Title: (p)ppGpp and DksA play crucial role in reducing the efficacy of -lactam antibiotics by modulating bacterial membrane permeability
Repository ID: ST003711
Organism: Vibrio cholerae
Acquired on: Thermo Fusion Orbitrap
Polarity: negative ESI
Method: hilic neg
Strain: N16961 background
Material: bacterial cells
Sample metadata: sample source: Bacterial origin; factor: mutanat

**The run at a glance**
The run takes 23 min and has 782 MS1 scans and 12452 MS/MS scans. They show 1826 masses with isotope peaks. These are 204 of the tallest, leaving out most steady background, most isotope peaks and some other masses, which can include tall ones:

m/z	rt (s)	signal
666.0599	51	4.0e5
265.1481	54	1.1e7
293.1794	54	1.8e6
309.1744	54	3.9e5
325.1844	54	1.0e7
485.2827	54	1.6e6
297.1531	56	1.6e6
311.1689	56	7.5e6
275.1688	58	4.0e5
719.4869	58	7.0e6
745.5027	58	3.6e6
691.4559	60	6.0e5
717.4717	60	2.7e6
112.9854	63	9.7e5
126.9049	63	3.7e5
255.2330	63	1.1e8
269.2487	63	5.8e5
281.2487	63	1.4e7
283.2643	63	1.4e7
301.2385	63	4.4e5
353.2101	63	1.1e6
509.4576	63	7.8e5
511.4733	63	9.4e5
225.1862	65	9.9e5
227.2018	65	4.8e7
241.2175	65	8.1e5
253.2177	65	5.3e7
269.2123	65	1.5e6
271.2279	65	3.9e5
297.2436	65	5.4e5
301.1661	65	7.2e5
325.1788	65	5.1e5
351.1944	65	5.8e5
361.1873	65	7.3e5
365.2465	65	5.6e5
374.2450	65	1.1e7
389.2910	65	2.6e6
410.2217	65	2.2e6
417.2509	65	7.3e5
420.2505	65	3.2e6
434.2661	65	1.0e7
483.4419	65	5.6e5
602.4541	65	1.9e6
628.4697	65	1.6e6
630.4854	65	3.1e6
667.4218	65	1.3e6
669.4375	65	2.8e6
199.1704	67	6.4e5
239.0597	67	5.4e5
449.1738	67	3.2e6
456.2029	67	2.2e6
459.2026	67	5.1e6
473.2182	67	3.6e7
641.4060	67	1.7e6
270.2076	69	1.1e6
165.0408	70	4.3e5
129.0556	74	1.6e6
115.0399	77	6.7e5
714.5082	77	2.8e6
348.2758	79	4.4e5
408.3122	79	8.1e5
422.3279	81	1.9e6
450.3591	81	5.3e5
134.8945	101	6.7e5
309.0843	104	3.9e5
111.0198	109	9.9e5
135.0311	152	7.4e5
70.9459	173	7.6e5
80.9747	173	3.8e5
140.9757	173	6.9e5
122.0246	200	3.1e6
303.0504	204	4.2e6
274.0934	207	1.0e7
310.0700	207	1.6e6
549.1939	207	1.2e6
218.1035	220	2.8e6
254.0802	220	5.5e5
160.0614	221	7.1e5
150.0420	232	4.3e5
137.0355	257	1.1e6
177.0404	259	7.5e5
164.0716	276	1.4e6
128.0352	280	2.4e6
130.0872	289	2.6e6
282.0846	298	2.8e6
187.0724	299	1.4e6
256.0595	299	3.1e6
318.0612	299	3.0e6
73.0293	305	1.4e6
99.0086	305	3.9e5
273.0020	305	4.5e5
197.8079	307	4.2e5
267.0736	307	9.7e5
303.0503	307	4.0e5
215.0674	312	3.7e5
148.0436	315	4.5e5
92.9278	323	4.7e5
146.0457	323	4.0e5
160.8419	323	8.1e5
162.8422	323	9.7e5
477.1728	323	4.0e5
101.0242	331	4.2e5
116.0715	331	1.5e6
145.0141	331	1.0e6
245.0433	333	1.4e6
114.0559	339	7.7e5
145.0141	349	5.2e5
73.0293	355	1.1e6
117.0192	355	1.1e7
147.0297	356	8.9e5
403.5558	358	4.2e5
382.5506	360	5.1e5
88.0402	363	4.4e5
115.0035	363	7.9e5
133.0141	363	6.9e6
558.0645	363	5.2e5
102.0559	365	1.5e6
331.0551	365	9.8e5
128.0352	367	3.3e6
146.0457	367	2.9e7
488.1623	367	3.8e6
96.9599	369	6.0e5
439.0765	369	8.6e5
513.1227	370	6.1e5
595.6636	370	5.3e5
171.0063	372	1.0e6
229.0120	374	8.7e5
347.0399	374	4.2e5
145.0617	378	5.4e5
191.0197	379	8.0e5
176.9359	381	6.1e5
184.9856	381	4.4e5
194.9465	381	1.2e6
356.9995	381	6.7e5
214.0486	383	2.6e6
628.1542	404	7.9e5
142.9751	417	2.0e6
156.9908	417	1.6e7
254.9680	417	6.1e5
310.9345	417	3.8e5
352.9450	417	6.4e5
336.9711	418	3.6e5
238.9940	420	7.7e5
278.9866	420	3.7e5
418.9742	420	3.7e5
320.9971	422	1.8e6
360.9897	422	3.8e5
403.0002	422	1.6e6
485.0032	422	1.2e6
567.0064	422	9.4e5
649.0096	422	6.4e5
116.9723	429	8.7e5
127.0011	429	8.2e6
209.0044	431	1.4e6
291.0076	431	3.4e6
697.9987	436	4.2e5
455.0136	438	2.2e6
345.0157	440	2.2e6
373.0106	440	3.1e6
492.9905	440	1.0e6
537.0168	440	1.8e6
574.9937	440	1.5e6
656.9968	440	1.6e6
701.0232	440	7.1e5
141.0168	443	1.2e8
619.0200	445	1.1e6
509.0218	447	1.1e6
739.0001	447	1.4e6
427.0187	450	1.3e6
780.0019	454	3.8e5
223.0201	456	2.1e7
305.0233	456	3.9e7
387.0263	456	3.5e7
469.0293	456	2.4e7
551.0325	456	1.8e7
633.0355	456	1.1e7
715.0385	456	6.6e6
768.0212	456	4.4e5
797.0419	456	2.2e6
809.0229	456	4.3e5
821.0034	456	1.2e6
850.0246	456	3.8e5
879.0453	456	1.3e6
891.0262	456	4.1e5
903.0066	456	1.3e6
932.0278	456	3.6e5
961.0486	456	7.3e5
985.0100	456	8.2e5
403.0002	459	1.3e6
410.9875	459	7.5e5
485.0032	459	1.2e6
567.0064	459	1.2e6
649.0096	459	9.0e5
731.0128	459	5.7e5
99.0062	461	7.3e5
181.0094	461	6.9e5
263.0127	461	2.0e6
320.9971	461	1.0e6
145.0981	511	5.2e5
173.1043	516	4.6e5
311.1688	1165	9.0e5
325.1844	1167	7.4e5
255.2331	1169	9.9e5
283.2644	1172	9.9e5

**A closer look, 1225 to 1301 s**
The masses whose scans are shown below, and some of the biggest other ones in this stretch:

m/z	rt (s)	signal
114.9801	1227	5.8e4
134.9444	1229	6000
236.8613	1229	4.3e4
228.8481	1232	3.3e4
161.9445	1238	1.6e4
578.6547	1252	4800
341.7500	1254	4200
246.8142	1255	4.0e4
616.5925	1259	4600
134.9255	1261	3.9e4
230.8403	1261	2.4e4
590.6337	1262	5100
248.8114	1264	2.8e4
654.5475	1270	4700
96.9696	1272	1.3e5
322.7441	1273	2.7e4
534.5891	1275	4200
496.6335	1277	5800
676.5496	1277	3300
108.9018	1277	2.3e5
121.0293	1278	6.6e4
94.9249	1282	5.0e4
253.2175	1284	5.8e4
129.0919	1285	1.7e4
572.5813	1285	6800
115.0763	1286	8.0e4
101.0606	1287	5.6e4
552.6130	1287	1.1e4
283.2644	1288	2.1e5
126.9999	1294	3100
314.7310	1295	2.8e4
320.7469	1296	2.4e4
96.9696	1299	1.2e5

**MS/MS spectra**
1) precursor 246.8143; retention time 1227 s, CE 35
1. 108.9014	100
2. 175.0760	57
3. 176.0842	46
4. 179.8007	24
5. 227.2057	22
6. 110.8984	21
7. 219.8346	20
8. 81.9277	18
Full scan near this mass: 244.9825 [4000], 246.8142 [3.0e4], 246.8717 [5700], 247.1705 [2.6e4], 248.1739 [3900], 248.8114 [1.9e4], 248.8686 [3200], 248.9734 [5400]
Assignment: Likely inorganic or metal-containing ion. This scan alone may not settle the call. Estimated probability 0.78. The spectrum may be mixed.

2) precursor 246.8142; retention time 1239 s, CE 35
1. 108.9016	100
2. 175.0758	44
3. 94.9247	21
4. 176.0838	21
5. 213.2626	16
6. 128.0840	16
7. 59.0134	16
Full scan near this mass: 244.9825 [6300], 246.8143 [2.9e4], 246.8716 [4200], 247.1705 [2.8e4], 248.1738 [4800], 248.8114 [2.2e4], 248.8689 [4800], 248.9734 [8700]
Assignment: Likely inorganic or metal-containing ion. This scan alone may not settle the call. Estimated probability 0.78. The spectrum may be mixed.

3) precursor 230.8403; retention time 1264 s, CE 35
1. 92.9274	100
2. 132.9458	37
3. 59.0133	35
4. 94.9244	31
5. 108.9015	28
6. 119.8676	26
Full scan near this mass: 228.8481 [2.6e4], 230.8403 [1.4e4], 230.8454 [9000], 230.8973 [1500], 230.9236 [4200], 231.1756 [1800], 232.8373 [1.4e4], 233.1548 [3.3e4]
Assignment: Likely inorganic or metal-containing ion. Estimated probability 0.65. The spectrum may be mixed.

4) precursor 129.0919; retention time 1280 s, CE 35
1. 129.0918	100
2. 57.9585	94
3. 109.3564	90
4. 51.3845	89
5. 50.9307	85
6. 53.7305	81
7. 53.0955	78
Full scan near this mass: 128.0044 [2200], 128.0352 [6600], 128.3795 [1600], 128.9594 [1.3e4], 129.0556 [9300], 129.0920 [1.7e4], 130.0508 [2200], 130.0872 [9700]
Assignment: Best ion formula, uncertain: C7H13O2-. This scan alone may not settle the call. Much of the strong signal is not assigned to this ion. The spectrum may be mixed.

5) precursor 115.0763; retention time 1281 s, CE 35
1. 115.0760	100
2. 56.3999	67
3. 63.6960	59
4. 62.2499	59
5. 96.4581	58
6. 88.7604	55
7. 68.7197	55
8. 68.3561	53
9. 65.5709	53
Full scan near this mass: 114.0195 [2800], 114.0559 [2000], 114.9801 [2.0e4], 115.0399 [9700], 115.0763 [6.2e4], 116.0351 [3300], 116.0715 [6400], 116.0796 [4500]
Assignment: Ion formula C6H11O2-; adduct and structure open. This scan alone may not settle the call. Much of the strong signal is not assigned to this ion.

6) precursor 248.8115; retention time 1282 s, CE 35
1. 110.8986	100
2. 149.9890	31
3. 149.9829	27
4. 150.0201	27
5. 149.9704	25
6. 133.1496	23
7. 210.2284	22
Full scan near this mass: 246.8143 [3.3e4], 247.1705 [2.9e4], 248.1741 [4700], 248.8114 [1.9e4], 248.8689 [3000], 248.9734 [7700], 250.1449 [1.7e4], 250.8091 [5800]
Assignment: Likely inorganic or metal-containing ion. Estimated probability 0.80.

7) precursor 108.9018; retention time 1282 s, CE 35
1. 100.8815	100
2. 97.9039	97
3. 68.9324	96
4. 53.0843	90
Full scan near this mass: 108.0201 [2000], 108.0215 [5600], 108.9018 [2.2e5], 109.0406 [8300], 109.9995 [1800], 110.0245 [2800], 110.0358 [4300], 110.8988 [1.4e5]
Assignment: Likely inorganic or metal-containing ion. Estimated probability 0.65.

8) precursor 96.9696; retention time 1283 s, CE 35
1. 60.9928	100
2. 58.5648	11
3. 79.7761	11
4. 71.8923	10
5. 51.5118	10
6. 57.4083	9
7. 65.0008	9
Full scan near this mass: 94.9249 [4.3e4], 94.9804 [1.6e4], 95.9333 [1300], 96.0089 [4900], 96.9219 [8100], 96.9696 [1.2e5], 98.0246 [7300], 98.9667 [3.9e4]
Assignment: Best ion formula, uncertain: CH2ClO3-. This scan alone may not settle the call. Estimated probability 0.88.
Structure candidates, most likely first:
- Carbonic acid, O=C(O)O as [M+Cl]- 0.20
- chloromethanetriol, OC(O)(O)Cl as [M-H]- 0.09
- not listed 0.71
Peaks:
- 60.9928 CHO3- loss of HCl

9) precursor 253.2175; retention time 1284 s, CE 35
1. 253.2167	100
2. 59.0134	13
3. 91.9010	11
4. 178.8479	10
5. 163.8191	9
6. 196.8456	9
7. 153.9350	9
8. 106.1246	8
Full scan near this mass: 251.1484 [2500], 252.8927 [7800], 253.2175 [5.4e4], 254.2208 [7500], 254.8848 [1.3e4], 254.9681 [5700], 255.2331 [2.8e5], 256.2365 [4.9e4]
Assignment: Best ion formula, uncertain: C16H29O2-.

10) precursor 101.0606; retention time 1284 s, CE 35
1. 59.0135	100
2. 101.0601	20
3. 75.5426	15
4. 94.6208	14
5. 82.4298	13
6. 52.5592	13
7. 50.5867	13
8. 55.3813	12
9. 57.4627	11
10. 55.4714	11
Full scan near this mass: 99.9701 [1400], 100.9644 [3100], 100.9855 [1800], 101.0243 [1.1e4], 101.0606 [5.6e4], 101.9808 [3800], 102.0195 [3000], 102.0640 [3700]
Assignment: Ion formula C5H9O2-; adduct and structure open. This scan alone may not settle the call.

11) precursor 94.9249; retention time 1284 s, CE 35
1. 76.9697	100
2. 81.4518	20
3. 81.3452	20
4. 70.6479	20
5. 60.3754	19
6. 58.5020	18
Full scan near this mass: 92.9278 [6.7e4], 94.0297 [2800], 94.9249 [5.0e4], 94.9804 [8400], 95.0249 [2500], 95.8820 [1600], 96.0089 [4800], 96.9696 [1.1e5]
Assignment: Likely inorganic or metal-containing ion. This scan alone may not settle the call. Estimated probability 0.78.

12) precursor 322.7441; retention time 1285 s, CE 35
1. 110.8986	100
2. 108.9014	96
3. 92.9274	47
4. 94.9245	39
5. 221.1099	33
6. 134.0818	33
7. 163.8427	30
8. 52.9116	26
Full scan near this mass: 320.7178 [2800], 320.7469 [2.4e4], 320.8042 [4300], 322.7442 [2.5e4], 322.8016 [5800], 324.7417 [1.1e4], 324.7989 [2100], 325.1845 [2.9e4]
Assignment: Likely inorganic or metal-containing ion. Estimated probability 0.80.

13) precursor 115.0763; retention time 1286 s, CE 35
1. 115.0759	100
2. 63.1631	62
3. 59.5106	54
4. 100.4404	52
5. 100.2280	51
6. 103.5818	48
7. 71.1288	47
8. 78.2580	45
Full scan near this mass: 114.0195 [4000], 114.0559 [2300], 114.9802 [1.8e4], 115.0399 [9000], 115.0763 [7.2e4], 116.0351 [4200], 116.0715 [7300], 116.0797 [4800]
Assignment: Best ion formula, uncertain: C6H11O2-. This scan alone may not settle the call. Much of the strong signal is not assigned to this ion.

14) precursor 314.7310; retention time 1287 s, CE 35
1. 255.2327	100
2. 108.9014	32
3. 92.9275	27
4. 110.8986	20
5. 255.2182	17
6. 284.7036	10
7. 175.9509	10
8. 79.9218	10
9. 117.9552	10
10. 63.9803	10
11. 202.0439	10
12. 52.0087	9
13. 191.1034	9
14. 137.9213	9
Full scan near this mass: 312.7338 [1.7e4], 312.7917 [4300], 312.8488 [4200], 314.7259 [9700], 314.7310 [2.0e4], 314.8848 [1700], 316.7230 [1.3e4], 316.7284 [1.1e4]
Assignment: Likely inorganic or metal-containing ion. Estimated probability 0.80.

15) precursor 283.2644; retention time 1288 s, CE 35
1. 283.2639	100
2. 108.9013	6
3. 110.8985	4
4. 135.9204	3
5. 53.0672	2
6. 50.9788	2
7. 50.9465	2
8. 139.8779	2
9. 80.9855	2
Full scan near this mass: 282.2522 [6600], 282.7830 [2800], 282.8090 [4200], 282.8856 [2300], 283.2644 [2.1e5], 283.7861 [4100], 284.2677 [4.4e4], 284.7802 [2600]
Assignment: Best ion formula, uncertain: C18H35O2-.

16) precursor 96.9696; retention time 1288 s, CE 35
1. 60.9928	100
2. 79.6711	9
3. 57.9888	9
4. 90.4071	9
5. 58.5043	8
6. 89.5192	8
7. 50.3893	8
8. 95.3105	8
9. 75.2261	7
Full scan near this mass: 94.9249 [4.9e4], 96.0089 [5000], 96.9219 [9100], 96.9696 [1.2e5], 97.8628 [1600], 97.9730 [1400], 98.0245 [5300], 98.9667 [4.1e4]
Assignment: Best ion formula, uncertain: CH2ClO3-. This scan alone may not settle the call. Estimated probability 0.88.
Structure candidates, most likely first:
- Carbonic acid, O=C(O)O as [M+Cl]- 0.20
- chloromethanetriol, OC(O)(O)Cl as [M-H]- 0.08
- not listed 0.72
Peaks:
- 60.9928 CHO3- loss of HCl

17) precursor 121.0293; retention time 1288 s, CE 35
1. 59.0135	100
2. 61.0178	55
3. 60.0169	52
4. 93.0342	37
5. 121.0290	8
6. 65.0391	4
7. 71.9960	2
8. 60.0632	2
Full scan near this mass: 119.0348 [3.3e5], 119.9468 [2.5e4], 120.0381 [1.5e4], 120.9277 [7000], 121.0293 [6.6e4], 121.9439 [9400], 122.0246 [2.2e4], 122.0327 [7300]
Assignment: C7H5O2-; most likely C7H6O2 as [M-H]-. No structure assigned.

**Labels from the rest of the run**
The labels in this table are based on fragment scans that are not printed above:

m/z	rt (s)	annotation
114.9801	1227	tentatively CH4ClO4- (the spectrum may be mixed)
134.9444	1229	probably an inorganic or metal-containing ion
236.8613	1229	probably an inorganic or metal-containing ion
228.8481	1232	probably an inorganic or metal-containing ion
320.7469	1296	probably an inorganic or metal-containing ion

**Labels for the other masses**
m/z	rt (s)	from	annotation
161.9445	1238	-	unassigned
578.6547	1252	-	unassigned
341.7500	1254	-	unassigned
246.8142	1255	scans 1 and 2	probably an inorganic or metal-containing ion
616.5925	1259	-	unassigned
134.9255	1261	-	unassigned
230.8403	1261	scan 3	probably an inorganic or metal-containing ion
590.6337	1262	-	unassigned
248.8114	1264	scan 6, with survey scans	probably an isotope peak of 246.8142
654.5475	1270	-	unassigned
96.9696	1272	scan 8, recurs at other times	tentatively CH2ClO3- (perhaps background, or a peak's tail)
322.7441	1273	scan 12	probably an inorganic or metal-containing ion
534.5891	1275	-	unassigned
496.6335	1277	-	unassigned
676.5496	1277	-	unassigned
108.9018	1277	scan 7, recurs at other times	probably an inorganic or metal-containing ion (perhaps background, or a peak's tail)
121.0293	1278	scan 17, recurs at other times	probably C7H6O2 [M-H]- (perhaps background, or a peak's tail)
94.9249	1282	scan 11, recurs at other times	probably an inorganic or metal-containing ion (perhaps background, or a peak's tail)
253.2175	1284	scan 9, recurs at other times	tentatively C16H29O2- (perhaps background, or a peak's tail)
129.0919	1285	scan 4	tentatively C7H13O2- (the spectrum may be mixed)
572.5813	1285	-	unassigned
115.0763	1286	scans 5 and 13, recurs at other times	probably C6H11O2- (the spectrum may be mixed) (perhaps background, or a peak's tail)
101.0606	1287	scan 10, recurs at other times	probably C5H9O2- (perhaps background, or a peak's tail)
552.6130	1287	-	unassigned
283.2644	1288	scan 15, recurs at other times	tentatively C18H35O2- (perhaps background, or a peak's tail)
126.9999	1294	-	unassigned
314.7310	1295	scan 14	probably an inorganic or metal-containing ion
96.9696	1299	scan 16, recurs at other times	tentatively CH2ClO3- (perhaps background, or a peak's tail)